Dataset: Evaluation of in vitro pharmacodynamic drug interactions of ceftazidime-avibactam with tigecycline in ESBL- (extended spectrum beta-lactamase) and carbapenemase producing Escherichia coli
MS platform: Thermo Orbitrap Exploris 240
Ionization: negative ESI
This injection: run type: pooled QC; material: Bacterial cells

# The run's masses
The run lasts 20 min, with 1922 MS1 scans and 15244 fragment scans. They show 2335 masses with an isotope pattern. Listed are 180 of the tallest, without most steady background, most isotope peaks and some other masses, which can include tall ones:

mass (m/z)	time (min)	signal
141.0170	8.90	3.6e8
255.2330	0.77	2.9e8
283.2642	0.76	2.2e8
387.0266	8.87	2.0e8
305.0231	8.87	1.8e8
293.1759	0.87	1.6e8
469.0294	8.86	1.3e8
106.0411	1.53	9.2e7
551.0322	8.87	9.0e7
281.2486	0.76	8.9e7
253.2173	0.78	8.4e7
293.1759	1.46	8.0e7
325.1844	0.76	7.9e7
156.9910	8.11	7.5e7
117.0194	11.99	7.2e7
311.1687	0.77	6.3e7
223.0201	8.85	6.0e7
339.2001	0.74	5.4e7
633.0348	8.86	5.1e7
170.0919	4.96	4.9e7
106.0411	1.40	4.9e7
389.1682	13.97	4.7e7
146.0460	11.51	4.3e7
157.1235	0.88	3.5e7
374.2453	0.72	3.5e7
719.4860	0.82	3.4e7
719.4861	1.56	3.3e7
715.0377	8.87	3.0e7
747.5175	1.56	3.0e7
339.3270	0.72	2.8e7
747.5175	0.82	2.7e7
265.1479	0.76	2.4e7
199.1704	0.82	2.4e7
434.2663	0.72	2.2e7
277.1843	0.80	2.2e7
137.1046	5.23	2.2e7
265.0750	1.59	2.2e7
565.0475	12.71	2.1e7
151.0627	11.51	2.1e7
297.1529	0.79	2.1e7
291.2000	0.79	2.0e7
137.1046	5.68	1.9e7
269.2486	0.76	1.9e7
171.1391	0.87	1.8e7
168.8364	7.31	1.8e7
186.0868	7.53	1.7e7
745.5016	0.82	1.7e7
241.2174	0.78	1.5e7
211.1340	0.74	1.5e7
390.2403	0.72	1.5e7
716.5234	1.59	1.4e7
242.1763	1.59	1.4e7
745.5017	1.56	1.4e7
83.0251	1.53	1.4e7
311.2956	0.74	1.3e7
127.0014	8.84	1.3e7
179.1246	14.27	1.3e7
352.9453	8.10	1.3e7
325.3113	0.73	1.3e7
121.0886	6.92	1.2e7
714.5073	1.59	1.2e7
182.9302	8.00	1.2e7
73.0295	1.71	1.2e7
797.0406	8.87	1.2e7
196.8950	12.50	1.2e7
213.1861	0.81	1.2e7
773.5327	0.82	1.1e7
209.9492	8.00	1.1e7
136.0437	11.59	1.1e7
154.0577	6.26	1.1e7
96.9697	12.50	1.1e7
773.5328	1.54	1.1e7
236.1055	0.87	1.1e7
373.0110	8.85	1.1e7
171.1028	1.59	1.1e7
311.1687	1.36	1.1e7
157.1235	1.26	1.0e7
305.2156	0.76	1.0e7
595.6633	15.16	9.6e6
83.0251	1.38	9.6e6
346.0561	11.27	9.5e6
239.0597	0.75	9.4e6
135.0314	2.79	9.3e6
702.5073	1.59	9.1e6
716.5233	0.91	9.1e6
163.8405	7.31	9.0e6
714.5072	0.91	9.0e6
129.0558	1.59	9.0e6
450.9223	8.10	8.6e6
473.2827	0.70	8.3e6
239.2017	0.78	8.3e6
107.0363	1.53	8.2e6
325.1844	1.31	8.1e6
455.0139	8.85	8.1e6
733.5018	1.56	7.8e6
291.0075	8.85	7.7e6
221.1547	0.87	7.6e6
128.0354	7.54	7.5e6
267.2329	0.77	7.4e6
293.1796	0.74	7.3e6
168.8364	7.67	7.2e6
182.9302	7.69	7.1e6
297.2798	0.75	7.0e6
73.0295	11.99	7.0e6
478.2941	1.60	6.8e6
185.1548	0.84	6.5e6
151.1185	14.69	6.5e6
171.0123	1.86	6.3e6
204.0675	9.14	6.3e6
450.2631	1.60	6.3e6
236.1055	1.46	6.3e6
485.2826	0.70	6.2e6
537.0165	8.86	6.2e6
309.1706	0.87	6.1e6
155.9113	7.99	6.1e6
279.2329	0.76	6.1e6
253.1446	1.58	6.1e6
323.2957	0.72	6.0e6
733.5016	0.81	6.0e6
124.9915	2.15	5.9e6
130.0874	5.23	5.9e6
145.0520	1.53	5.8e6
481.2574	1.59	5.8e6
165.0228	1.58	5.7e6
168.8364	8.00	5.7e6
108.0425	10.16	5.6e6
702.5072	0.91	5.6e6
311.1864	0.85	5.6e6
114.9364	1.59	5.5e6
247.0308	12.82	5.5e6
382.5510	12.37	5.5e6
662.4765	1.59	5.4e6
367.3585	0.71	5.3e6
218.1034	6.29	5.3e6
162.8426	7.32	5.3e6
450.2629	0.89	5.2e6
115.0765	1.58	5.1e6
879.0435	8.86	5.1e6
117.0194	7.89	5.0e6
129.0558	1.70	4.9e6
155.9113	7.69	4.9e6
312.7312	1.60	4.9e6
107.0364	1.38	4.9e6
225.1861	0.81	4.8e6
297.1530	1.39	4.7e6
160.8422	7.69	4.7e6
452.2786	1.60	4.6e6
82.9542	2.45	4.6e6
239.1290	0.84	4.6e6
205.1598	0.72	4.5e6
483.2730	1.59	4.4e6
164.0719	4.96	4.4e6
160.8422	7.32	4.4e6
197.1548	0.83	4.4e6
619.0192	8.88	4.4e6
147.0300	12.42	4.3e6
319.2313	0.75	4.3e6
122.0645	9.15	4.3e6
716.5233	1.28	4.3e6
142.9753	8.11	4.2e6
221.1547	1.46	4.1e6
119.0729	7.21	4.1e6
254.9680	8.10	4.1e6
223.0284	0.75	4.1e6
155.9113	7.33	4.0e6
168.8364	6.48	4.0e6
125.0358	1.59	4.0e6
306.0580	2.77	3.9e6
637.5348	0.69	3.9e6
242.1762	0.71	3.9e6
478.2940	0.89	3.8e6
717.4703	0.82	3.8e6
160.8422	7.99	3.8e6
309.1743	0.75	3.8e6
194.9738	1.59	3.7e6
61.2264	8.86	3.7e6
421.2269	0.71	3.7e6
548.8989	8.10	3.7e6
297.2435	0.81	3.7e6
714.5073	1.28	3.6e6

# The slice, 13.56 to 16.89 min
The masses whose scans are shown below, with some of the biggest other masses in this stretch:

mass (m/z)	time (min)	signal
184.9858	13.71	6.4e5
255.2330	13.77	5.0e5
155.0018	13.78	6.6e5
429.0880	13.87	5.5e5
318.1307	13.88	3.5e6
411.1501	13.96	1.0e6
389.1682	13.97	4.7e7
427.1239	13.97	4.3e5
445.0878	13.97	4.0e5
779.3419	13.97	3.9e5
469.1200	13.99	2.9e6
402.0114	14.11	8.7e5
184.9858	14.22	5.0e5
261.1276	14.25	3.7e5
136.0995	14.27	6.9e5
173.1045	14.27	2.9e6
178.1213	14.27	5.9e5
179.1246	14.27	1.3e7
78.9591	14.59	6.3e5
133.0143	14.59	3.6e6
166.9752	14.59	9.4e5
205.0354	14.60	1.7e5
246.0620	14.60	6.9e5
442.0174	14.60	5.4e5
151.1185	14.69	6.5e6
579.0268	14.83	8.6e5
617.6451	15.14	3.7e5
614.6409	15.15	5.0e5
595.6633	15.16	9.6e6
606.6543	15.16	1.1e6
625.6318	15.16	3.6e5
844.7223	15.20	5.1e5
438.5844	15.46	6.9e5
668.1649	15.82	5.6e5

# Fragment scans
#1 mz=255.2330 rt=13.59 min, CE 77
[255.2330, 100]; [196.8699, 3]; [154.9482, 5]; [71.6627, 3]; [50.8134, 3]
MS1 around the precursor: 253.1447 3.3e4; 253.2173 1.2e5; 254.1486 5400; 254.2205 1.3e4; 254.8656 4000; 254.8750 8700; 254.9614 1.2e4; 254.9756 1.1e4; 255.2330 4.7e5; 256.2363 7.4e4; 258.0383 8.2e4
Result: Ion formula C16H31O2-; adduct and structure open. This scan alone may not settle the call.

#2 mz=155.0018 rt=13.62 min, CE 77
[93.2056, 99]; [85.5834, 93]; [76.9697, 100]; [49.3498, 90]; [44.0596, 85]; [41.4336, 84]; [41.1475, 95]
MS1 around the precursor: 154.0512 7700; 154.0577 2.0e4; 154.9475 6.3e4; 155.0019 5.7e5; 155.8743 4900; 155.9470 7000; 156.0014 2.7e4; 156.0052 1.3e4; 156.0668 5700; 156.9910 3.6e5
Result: Best ion formula, uncertain: C3H7O5S-. Much of the strong signal is not assigned to this ion.

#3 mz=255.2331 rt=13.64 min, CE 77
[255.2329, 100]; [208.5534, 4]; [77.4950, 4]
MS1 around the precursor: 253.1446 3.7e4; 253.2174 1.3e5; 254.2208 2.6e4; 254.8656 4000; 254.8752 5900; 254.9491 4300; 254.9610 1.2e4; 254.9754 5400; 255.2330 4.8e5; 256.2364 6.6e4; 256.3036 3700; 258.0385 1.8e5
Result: Best ion formula, uncertain: C16H31O2-. This scan alone may not settle the call.

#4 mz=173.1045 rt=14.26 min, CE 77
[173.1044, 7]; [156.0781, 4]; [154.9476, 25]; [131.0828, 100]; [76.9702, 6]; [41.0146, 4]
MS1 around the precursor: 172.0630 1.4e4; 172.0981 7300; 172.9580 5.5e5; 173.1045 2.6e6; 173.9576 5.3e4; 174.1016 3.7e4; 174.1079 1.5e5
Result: Ion formula C6H13N4O2-; adduct and structure open. Confidence 1.00.
Peak formulas, by exact mass:
131.0828 C5H11N2O2-
156.0781 C6H10N3O2-
173.1044 C6H13N4O2- precursor

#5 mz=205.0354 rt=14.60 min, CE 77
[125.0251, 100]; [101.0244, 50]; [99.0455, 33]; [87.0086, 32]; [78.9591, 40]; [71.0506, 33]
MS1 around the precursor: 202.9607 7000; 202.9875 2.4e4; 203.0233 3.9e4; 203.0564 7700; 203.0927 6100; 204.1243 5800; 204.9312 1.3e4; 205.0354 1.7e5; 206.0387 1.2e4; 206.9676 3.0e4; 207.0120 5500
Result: Level 2: 2-methylcitrate | C7H10O7 | [M-H]- | CC(C(=O)O)C(O)(CC(=O)O)C(=O)O.
Peak formulas, by exact mass:
71.0506 C4H7O-
87.0086 C3H3O3-
99.0455 C5H7O2-
101.0244 C4H5O3-
125.0251 C6H5O3-

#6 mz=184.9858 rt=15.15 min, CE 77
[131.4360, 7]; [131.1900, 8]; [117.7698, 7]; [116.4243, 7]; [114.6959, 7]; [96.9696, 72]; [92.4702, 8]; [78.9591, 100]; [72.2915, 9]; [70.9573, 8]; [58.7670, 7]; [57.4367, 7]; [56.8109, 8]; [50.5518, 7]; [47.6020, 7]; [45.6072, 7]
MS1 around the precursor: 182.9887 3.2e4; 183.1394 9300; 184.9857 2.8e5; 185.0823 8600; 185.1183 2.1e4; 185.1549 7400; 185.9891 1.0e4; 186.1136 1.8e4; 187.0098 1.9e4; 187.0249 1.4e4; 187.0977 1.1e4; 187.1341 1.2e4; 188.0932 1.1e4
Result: Tentatively 3-phosphoglyceric acid, O=C(O)C(O)COP(=O)(O)O or a related isomer (C3H7O7P, [M-H]-). Confidence 0.52.
Ranked candidates for C3H7O7P [M-H]-:
3-phosphoglyceric acid, O=C(O)C(O)COP(=O)(O)O (48%)
2-phosphoglyceric acid, O=C(O)C(CO)OP(=O)(O)O (25%)
(3-hydroperoxy-2-oxopropyl) dihydrogen phosphate, O=C(COO)COP(=O)(O)O (5%)
something else (22%)
Peak formulas, by exact mass:
78.9591 O3P-
96.9696 H2O4P-

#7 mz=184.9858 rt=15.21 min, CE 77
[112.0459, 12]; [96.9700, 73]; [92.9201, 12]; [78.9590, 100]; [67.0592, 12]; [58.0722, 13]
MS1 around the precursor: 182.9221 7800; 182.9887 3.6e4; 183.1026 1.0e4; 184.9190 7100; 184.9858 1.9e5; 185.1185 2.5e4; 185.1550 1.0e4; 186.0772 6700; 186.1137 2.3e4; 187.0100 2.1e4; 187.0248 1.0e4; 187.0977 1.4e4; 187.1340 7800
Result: Tentatively 3-phosphoglyceric acid, O=C(O)C(O)COP(=O)(O)O (C3H7O7P, [M-H]-). Confidence 0.53.
Ranked candidates for C3H7O7P [M-H]-:
3-phosphoglyceric acid, O=C(O)C(O)COP(=O)(O)O (53%)
2-phosphoglyceric acid, O=C(O)C(CO)OP(=O)(O)O (10%)
something else (37%)
Peak formulas, by exact mass:
78.9590 O3P-
96.9700 H2O4P-

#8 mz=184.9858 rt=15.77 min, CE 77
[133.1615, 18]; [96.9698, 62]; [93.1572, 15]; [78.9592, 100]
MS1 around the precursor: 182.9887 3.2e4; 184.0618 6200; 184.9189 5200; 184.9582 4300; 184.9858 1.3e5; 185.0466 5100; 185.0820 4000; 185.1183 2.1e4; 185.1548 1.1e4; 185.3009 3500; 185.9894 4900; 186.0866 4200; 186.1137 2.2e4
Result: Tentatively 3-phosphoglyceric acid, O=C(O)C(O)COP(=O)(O)O or a related isomer (C3H7O7P, [M-H]-). Confidence 0.52.
Ranked candidates for C3H7O7P [M-H]-:
3-phosphoglyceric acid, O=C(O)C(O)COP(=O)(O)O (41%)
2-phosphoglyceric acid, O=C(O)C(CO)OP(=O)(O)O (26%)
(3-hydroperoxy-2-oxopropyl) dihydrogen phosphate, O=C(COO)COP(=O)(O)O (6%)
something else (27%)
Peak formulas, by exact mass:
78.9592 O3P-
96.9698 H2O4P-

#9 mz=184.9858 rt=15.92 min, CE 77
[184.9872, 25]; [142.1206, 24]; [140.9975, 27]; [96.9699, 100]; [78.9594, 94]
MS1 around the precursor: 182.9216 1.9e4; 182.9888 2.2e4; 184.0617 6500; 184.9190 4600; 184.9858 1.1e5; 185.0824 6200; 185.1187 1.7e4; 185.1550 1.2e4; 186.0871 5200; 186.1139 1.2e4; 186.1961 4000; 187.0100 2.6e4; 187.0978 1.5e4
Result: Tentatively 3-phosphoglyceric acid, O=C(O)C(O)COP(=O)(O)O or a related isomer (C3H7O7P, [M-H]-). Confidence 0.52.
Ranked candidates for C3H7O7P [M-H]-:
3-phosphoglyceric acid, O=C(O)C(O)COP(=O)(O)O (39%)
2-phosphoglyceric acid, O=C(O)C(CO)OP(=O)(O)O (21%)
something else (40%)
Peak formulas, by exact mass:
78.9594 O3P-
96.9699 H2O4P-
184.9872 C3H6O7P- precursor

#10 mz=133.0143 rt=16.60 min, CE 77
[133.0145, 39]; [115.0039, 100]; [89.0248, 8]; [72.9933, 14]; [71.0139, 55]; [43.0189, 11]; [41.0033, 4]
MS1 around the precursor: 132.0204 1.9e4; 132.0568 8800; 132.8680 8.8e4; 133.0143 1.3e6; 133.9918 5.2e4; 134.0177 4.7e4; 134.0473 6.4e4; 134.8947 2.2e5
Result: Putatively Malic acid (C4H6O5, [M-H]-): O=C(O)CC(O)C(=O)O.
Peak formulas, by exact mass:
41.0033 C2HO-
43.0189 C2H3O-
71.0139 C3H3O2-
72.9933 C2HO3-
89.0248 C3H5O3-
115.0039 C4H3O4-
133.0145 C4H5O5- precursor

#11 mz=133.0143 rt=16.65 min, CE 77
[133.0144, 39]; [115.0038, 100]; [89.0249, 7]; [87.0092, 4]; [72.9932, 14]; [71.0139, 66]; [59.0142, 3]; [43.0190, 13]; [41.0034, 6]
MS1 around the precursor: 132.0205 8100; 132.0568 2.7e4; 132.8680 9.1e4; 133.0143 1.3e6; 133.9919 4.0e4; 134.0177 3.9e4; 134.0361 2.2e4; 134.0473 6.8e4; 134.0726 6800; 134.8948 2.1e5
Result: Neutral formula C4H6O5 ([M-H]-); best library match Malic acid, SMILES OC(CC(=O)O)C(=O)O.
Peak formulas, by exact mass:
41.0034 C2HO-
43.0190 C2H3O-
59.0142 C2H3O2- acetate or sugar cross-ring ion
71.0139 C3H3O2-
72.9932 C2HO3-
87.0092 C3H3O3-
89.0249 C3H5O3-
115.0038 C4H3O4-
133.0144 C4H5O5- precursor

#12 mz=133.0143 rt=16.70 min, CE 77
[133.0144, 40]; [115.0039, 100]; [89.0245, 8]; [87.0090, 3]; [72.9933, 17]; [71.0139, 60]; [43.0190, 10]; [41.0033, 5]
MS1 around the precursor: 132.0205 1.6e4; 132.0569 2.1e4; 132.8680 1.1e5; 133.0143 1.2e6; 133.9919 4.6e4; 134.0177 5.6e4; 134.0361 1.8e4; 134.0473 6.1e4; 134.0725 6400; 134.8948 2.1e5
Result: Level 2: Malic acid | C4H6O5 | [M-H]- | O=C(O)CC(O)C(=O)O.
Peak formulas, by exact mass:
41.0033 C2HO-
43.0190 C2H3O-
71.0139 C3H3O2-
72.9933 C2HO3-
87.0090 C3H3O3-
89.0245 C3H5O3-
115.0039 C4H3O4-
133.0144 C4H5O5- precursor

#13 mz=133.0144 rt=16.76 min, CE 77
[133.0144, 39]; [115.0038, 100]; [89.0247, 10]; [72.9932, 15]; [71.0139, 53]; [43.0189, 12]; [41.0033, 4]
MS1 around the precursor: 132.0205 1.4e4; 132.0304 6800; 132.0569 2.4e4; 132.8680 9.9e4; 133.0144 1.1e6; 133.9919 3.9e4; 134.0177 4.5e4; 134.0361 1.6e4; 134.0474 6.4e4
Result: Level 2: Malic acid | C4H6O5 | [M-H]- | O=C(O)CC(O)C(=O)O.
Peak formulas, by exact mass:
41.0033 C2HO-
43.0189 C2H3O-
71.0139 C3H3O2-
72.9932 C2HO3-
89.0247 C3H5O3-
115.0038 C4H3O4-
133.0144 C4H5O5- precursor

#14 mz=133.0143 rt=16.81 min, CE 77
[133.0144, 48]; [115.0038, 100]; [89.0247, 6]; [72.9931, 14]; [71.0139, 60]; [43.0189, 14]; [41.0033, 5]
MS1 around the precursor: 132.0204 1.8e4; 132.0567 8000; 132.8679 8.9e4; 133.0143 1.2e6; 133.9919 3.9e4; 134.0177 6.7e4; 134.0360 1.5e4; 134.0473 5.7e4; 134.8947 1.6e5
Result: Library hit: Malic acid; C4H6O5; [M-H]-; O=C(O)CC(O)C(=O)O.
Peak formulas, by exact mass:
41.0033 C2HO-
43.0189 C2H3O-
71.0139 C3H3O2-
72.9931 C2HO3-
89.0247 C3H5O3-
115.0038 C4H3O4-
133.0144 C4H5O5- precursor

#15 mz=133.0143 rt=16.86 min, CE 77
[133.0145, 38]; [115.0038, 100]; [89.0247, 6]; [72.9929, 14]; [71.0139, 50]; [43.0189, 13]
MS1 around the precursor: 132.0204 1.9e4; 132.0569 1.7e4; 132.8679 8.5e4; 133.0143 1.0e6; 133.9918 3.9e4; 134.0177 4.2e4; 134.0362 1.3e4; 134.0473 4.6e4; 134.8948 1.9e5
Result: Level 2: Malic acid | C4H6O5 | [M-H]- | O=C(O)CC(O)C(=O)O.
Peak formulas, by exact mass:
43.0189 C2H3O-
71.0139 C3H3O2-
72.9929 C2HO3-
89.0247 C3H5O3-
115.0038 C4H3O4-
133.0145 C4H5O5- precursor

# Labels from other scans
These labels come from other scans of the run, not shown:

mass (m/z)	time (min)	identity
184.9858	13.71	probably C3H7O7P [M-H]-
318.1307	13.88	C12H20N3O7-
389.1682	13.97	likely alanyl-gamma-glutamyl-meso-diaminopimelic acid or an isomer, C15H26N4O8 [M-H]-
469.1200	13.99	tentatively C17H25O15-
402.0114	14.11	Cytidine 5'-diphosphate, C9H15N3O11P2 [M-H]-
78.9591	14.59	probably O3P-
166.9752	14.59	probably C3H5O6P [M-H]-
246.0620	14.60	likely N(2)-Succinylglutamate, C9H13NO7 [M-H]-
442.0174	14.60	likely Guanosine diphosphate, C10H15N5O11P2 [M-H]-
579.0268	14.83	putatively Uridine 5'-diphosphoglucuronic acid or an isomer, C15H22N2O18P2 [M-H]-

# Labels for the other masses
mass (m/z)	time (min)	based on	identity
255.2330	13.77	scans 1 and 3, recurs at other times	probably C16H31O2- (perhaps background, or a peak's tail)
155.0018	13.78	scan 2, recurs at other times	tentatively C3H7O5S- (the spectrum may be mixed) (perhaps background, or a peak's tail)
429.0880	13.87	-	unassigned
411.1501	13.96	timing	probably [M+Na-2H]- of the molecule that gives 389.1682 (C15H26N4O8)
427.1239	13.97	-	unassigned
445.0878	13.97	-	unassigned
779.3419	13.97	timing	probably [2M-H]- of the molecule that gives 389.1682 (C15H26N4O8)
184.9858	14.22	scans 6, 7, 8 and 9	tentatively 3-phosphoglyceric acid or an isomer, C3H7O7P [M-H]-
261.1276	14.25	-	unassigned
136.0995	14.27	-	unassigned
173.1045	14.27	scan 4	C6H13N4O2-
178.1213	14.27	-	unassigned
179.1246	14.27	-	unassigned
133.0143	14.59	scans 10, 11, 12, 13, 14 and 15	putatively Malic acid, C4H6O5 [M-H]-
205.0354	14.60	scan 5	putatively 2-methylcitrate, C7H10O7 [M-H]-
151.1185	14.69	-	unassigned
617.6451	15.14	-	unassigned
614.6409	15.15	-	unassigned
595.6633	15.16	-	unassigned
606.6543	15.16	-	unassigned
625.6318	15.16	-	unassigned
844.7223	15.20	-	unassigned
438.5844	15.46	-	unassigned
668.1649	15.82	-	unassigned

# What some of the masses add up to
- At 13.97 min, 3 masses probably come from one molecule, likely alanyl-gamma-glutamyl-meso-diaminopimelic acid or an isomer (C15H26N4O8): 389.1682 [M-H]-, 411.1501 [M+Na-2H]- and 779.3419 [2M-H]-.